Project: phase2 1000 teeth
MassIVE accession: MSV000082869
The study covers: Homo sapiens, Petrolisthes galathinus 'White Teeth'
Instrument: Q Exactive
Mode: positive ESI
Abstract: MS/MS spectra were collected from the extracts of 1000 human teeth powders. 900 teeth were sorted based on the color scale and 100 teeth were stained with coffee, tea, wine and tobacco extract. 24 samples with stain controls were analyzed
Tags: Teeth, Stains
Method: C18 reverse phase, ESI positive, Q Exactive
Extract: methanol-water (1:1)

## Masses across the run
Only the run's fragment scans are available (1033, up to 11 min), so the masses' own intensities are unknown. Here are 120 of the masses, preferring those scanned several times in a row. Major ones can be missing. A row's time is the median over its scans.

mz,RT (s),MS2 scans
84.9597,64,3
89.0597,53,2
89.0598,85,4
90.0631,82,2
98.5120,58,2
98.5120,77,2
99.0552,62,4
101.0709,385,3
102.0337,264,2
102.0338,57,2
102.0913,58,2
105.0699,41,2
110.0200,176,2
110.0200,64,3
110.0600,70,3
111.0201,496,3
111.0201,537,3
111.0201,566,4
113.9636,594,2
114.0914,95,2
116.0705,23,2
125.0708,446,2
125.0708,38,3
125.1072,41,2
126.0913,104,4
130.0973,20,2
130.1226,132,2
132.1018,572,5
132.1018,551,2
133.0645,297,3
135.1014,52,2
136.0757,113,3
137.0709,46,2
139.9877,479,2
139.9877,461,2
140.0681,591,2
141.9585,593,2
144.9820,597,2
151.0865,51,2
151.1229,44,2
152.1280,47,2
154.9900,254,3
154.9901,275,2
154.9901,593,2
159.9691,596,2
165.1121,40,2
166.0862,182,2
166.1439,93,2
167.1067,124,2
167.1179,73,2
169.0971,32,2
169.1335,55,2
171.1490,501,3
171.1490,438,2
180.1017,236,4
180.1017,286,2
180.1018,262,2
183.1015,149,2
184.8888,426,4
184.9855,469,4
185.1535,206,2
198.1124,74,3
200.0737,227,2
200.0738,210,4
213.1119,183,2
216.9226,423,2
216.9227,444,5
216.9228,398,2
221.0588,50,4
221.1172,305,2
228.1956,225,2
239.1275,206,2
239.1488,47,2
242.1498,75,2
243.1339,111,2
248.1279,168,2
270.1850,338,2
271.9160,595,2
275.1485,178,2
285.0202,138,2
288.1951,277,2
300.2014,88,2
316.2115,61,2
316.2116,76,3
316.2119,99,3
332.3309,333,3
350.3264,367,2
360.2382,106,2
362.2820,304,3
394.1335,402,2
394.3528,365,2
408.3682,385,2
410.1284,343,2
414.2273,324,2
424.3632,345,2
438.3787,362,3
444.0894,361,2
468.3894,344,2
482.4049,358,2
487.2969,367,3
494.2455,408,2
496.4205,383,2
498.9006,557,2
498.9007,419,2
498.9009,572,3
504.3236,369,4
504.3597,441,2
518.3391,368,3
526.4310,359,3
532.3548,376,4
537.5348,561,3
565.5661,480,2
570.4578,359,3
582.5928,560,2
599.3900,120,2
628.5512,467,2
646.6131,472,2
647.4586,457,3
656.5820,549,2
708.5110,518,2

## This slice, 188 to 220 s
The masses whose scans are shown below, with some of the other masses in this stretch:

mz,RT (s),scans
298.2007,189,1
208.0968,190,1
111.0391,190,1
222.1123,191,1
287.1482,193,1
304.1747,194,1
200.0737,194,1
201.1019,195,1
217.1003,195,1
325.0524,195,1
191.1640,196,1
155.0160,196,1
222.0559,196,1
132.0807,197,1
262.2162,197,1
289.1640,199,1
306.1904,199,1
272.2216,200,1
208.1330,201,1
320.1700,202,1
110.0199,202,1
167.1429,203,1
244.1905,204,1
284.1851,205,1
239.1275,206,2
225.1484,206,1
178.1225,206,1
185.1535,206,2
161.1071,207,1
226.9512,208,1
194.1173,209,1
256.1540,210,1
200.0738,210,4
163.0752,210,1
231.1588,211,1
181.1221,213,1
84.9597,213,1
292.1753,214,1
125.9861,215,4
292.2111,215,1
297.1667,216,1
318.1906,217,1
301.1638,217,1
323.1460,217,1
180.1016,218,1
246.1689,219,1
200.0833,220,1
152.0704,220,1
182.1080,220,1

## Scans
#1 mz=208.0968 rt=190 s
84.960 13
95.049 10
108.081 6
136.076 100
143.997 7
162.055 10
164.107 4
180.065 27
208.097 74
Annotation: Likely formula C11H13NO3 ([M+H]+, ion C11H14NO3+).
Structure candidates for C11H13NO3 [M+H]+, most likely first: ethyl 4-[formyl(methyl)amino]benzoate, CCOC(=O)c1ccc(N(C)C=O)cc1: 29%; ethyl N-(4-formylphenyl)-N-methylcarbamate, CCOC(=O)N(C)c1ccc(C=O)cc1: 4%; none of these: 67%
Assigned peaks: 208.097 precursor; 180.065 C9H10NO3+; 164.107 C10H14NO+; 162.055 C9H8NO2+; 136.076 C8H10NO+; 108.081 C7H10N+; 95.049 C6H7O+

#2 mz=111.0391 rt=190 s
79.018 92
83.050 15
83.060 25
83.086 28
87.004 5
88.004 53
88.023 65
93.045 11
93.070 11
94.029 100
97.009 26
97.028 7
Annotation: No confident match or formula.

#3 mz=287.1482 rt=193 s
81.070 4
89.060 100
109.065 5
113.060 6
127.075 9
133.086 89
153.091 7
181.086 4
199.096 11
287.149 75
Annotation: Candidate ion formulas, none certain: C14H23O6+, score 0.88. If right, neutral C14H22O6, [M+H]+. If C14H23O6+: assigned product ions: 199.096 C10H15O4+, 181.086 C10H13O3+, 153.091 C9H13O2+, 133.086 C6H13O3+, 127.075 C7H11O2+, 113.060 C6H9O2+, 109.065 C7H9O+, 89.060 C4H9O2+, 81.070 C6H9+.

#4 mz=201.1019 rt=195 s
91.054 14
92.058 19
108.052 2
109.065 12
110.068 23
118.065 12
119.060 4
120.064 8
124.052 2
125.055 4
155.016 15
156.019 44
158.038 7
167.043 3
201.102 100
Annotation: Composition C12H13N2O+; not identified further. A better scan would help confirm this.

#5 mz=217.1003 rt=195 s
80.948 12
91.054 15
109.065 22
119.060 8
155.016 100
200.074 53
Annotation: Composition C9H17N2O2S+; not identified further. Much of the strong signal is not assigned to this ion.

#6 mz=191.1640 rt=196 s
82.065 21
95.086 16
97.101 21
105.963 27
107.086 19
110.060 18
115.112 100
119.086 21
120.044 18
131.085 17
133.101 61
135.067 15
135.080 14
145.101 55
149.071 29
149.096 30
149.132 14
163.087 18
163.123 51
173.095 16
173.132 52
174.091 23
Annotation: Small ions: 115.112 C7H15O+.

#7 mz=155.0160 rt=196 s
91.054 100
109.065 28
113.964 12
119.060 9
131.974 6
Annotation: Likely p-Toluenesulfonic acid, Cc1ccc(S(=O)(=O)O)cc1 or a close isomer (C7H8O3S, [M+H-H2O]+). Likely class: Benzene and substituted derivatives.
Structure candidates for C7H8O3S [M+H-H2O]+, most likely first: p-Toluenesulfonic acid, Cc1ccc(S(=O)(=O)O)cc1: 40%; 3-methylbenzenesulfonic acid, Cc1cccc(S(=O)(=O)O)c1: 7%; none of these: 53%
Assigned peaks: 91.054 C7H7+

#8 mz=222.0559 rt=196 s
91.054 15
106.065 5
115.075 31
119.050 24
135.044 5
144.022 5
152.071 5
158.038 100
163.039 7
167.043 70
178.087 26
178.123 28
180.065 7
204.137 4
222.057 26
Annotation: Likely formula C9H13NO2S ([M+Na]+, ion C9H13NNaO2S+). Likely class: Benzene and substituted derivatives. Another ion of the same compound would help confirm this.
Assigned peaks: 222.057 precursor; 152.071 C8H10NO2+; 135.044 C8H7O2+; 119.050 C8H7O+; 115.075 C6H11O2+; 106.065 C7H8N+; 91.054 C7H7+

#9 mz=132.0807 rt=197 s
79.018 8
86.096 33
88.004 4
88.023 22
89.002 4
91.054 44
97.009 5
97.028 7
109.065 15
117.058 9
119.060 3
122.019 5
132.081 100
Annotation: Composition C9H10N+; not identified further.

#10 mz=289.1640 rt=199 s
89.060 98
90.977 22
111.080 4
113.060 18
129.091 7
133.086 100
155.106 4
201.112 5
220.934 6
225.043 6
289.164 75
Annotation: Likely formula C14H24O6 ([M+H]+, ion C14H25O6+). A better scan would help confirm this.
Assigned peaks: 289.164 precursor; 201.112 C10H17O4+; 155.106 C9H15O2+; 133.086 C6H13O3+; 129.091 C7H13O2+; 113.060 C6H9O2+; 111.080 C7H11O+; 89.060 C4H9O2+

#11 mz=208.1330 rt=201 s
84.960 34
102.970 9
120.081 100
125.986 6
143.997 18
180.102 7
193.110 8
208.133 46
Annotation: Ion formula probably C12H18NO2+.
Assigned peaks: 208.133 precursor; 180.102 C10H14NO2+; 120.081 C8H10N+

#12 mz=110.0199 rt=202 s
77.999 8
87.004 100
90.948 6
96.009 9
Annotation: Likely inorganic or metal-containing ion. A better scan would help confirm this.

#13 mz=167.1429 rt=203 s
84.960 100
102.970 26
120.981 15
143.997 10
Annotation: Composition C11H19O+; not identified further. A better scan would help confirm this. Much of the strong signal is not assigned to this ion.

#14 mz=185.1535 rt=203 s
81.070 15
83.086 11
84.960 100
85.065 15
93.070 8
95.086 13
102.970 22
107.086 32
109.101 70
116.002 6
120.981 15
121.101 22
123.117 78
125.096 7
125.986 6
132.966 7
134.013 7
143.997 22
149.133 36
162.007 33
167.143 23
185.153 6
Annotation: Likely formula C11H20O2 ([M+H]+, ion C11H21O2+).
Assigned peaks: 185.153 precursor; 167.143 C11H19O+; 149.133 C11H17+; 125.096 C8H13O+; 123.117 C9H15+; 121.101 C9H13+; 109.101 C8H13+; 107.086 C8H11+; 95.086 C7H11+; 93.070 C7H9+; 85.065 C5H9O+; 83.086 C6H11+; 81.070 C6H9+

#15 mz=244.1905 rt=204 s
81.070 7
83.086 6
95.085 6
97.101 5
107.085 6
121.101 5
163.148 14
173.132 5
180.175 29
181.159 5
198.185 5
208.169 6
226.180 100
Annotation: Likely formula C13H25NO3 ([M+H]+, ion C13H26NO3+). Likely class: Fatty Acyls.
Structure candidates for C13H25NO3 [M+H]+, most likely first: 13-amino-13-oxotridecanoic acid, NC(=O)CCCCCCCCCCCC(=O)O (in silico): 21%; none of these: 79%
Assigned peaks: 226.180 C13H24NO2+; 208.169 C13H22NO+; 198.185 C12H24NO+; 181.159 C12H21O+; 180.175 C12H22N+; 173.132 C13H17+; 163.148 C12H19+; 121.101 C9H13+; 107.085 C8H11+; 97.101 C7H13+; 95.085 C7H11+; 83.086 C6H11+; 81.070 C6H9+

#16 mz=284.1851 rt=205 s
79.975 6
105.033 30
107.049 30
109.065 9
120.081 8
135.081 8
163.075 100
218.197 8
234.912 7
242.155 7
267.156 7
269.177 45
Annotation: Composition C15H26NO4+; not identified further. A better scan would help confirm this.

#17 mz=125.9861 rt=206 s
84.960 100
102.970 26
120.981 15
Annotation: Reads as calcium adduct ion (CaC3H4NO2+).

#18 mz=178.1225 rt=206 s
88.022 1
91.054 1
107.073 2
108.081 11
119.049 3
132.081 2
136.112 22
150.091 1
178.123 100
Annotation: Likely formula C11H15NO ([M+H]+, ion C11H16NO+).
Structure candidates for C11H15NO [M+H]+, most likely first: 1-ethyl-2-methyl-6,7-dihydro-5H-indol-4-one, CCn1c(C)cc2c1CCCC2=O: 4%; CC(=O)c1c(C)c(C)n2c1CCC2: 3%; 1-(3-ethyl-6,7-dihydro-5H-pyrrolizin-1-yl)ethanone, CCc1cc(C(C)=O)c2n1CCC2: 3%; none of these: 90%
Assigned peaks: 178.123 precursor; 150.091 C9H12NO+; 136.112 C9H14N+; 132.081 C9H10N+; 119.049 C8H7O+; 108.081 C7H10N+; 91.054 C7H7+

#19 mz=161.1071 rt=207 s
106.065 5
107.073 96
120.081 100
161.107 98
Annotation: Composition C10H13N2+; not identified further. Likely class: Organonitrogen compounds.
Assigned peaks: 161.107 precursor; 120.081 C8H10N+; 107.073 C7H9N+•; 106.065 C7H8N+

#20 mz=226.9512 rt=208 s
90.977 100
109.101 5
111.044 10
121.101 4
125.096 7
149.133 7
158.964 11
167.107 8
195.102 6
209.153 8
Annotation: Likely salt cluster ion.

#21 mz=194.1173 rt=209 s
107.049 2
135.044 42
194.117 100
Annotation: Composition C11H16NO2+; not identified further.
Assigned peaks: 194.117 precursor; 135.044 C8H7O2+; 107.049 C7H7O+

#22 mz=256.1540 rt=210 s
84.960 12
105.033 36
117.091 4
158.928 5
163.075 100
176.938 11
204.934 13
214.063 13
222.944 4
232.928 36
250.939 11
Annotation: Likely formula C13H18O4 ([M+NH4]+, ion C13H22NO4+). Likely class: Benzene and substituted derivatives.
Structure candidates for C13H18O4 [M+NH4]+, most likely first: 1-(2-hydroxypropoxy)propan-2-yl benzoate, CC(O)COCC(C)OC(=O)c1ccccc1: 4%; 2-(2-hydroxypropoxy)propyl benzoate, CC(O)COC(C)COC(=O)c1ccccc1: 4%; 1-(1-hydroxypropan-2-yloxy)propan-2-yl benzoate, CC(CO)OCC(C)OC(=O)c1ccccc1: 4%; none of these: 88%
Assigned peaks: 163.075 C10H11O2+; 117.091 C6H13O2+; 105.033 C7H5O+

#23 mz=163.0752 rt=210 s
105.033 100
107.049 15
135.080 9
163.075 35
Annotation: Composition C10H11O2+; not identified further.
Assigned peaks: 163.075 precursor; 135.080 C9H11O+; 107.049 C7H7O+; 105.033 C7H5O+

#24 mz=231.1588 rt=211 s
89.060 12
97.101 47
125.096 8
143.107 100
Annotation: Likely formula C12H22O4 ([M+H]+, ion C12H23O4+).
Assigned peaks: 143.107 C8H15O2+; 125.096 C8H13O+; 97.101 C7H13+; 89.060 C4H9O2+

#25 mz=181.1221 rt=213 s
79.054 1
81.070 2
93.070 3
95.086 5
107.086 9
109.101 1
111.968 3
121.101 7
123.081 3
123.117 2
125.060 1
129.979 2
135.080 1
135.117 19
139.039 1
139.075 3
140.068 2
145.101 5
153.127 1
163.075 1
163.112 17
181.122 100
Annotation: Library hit: Dihydroactinidiolide; C11H16O2; [M+H]+; CC1(C)CCCC2(C)OC(=O)C=C12. Belongs to Organoheterocyclic compounds / Benzofurans.
Assigned peaks: 181.122 precursor; 163.112 C11H15O+; 153.127 C10H17O+; 145.101 C11H13+; 139.075 C8H11O2+; 135.117 C10H15+; 125.060 C7H9O2+; 123.081 C8H11O+; 121.101 C9H13+; 109.101 C8H13+; 107.086 C8H11+; 95.086 C7H11+; 93.070 C7H9+; 81.070 C6H9+

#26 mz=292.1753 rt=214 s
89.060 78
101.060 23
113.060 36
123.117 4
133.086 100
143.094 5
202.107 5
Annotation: Ion formula probably C13H26NO6+.
Assigned peaks: 202.107 C9H16NO4+; 133.086 C6H13O3+; 123.117 C9H15+; 113.060 C6H9O2+; 101.060 C5H9O2+; 89.060 C4H9O2+

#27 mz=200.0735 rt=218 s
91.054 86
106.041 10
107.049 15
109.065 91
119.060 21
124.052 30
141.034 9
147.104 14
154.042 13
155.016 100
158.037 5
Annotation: Composition C9H14NO2S+; not identified further. Likely class: Benzene and substituted derivatives.
Assigned peaks: 155.016 C7H7O2S+; 124.052 C7H8O2+•; 109.065 C7H9O+; 107.049 C7H7O+; 106.041 C7H6O+•; 91.054 C7H7+

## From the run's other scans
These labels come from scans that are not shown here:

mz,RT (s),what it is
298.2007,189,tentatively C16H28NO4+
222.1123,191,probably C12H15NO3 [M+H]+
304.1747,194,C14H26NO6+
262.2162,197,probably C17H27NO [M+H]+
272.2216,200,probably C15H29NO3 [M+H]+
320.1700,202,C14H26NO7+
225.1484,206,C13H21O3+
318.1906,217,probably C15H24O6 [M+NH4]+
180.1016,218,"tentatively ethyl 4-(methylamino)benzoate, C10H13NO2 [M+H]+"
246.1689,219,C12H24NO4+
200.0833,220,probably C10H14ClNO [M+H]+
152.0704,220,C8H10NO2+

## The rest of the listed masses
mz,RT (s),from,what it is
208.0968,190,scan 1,probably C11H13NO3 [M+H]+
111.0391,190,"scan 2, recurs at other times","unassigned (perhaps background, or a peak's tail)"
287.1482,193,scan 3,unassigned
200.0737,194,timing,probably [M+H]+ of the molecule that gives 222.0559 (C9H13NO2S)
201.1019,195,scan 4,probably C12H13N2O+
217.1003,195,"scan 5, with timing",probably [M+NH4]+ of the molecule that gives 222.0559 (C9H13NO2S)
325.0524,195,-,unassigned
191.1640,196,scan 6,unassigned
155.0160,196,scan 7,"likely p-Toluenesulfonic acid or an isomer, C7H8O3S [M+H-H2O]+, usually a lab contaminant"
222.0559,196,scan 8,probably C9H13NO2S [M+Na]+
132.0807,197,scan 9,probably C9H10N+
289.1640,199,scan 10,probably C14H24O6 [M+H]+
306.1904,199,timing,probably [M+NH4]+ of the molecule that gives 289.1640 (C14H24O6)
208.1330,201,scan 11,tentatively C12H18NO2+
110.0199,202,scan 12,probably an inorganic or metal-containing ion
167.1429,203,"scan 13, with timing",probably [M+H-H2O]+ of the molecule that gives 185.1535 (C11H20O2)
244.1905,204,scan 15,probably C13H25NO3 [M+H]+
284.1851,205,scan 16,probably C15H26NO4+
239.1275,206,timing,probably [M+H]+ of the molecule that gives 256.1540 (C13H18O4)
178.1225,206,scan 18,probably C11H15NO [M+H]+
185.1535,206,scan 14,probably C11H20O2 [M+H]+
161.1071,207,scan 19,C10H13N2+
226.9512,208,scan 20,probably a salt cluster ion
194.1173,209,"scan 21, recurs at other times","C11H16NO2+ (perhaps background, or a peak's tail)"
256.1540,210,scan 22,probably C13H18O4 [M+NH4]+
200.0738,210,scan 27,C9H14NO2S+
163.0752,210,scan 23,C10H11O2+
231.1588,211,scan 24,probably C12H22O4 [M+H]+
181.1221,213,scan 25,"putatively Dihydroactinidiolide, C11H16O2 [M+H]+"
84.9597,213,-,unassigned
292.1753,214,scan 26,tentatively C13H26NO6+
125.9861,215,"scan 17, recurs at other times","probably a calcium adduct ion (perhaps background, or a peak's tail)"
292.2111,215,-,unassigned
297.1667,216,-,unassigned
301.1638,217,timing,probably [M+H]+ of the molecule that gives 318.1906 (C15H24O6)
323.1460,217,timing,probably [M+Na]+ of the molecule that gives 318.1906 (C15H24O6)
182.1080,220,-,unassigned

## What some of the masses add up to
- At 196 s, 3 masses probably come from one molecule, C9H13NO2S: 222.0559 [M+Na]+, 200.0737 [M+H]+ and 217.1003 [M+NH4]+.
- At 199 s, 2 masses probably come from one molecule, C14H24O6: 289.1640 [M+H]+ and 306.1904 [M+NH4]+.
- At 206 s, 2 masses probably come from one molecule, C11H20O2: 185.1535 [M+H]+ and 167.1429 [M+H-H2O]+.
- At 210 s, 2 masses probably come from one molecule, C13H18O4: 256.1540 [M+NH4]+ and 239.1275 [M+H]+.
- At 217 s, 3 masses probably come from one molecule, C15H24O6: 318.1906 [M+NH4]+, 301.1638 [M+H]+ and 323.1460 [M+Na]+.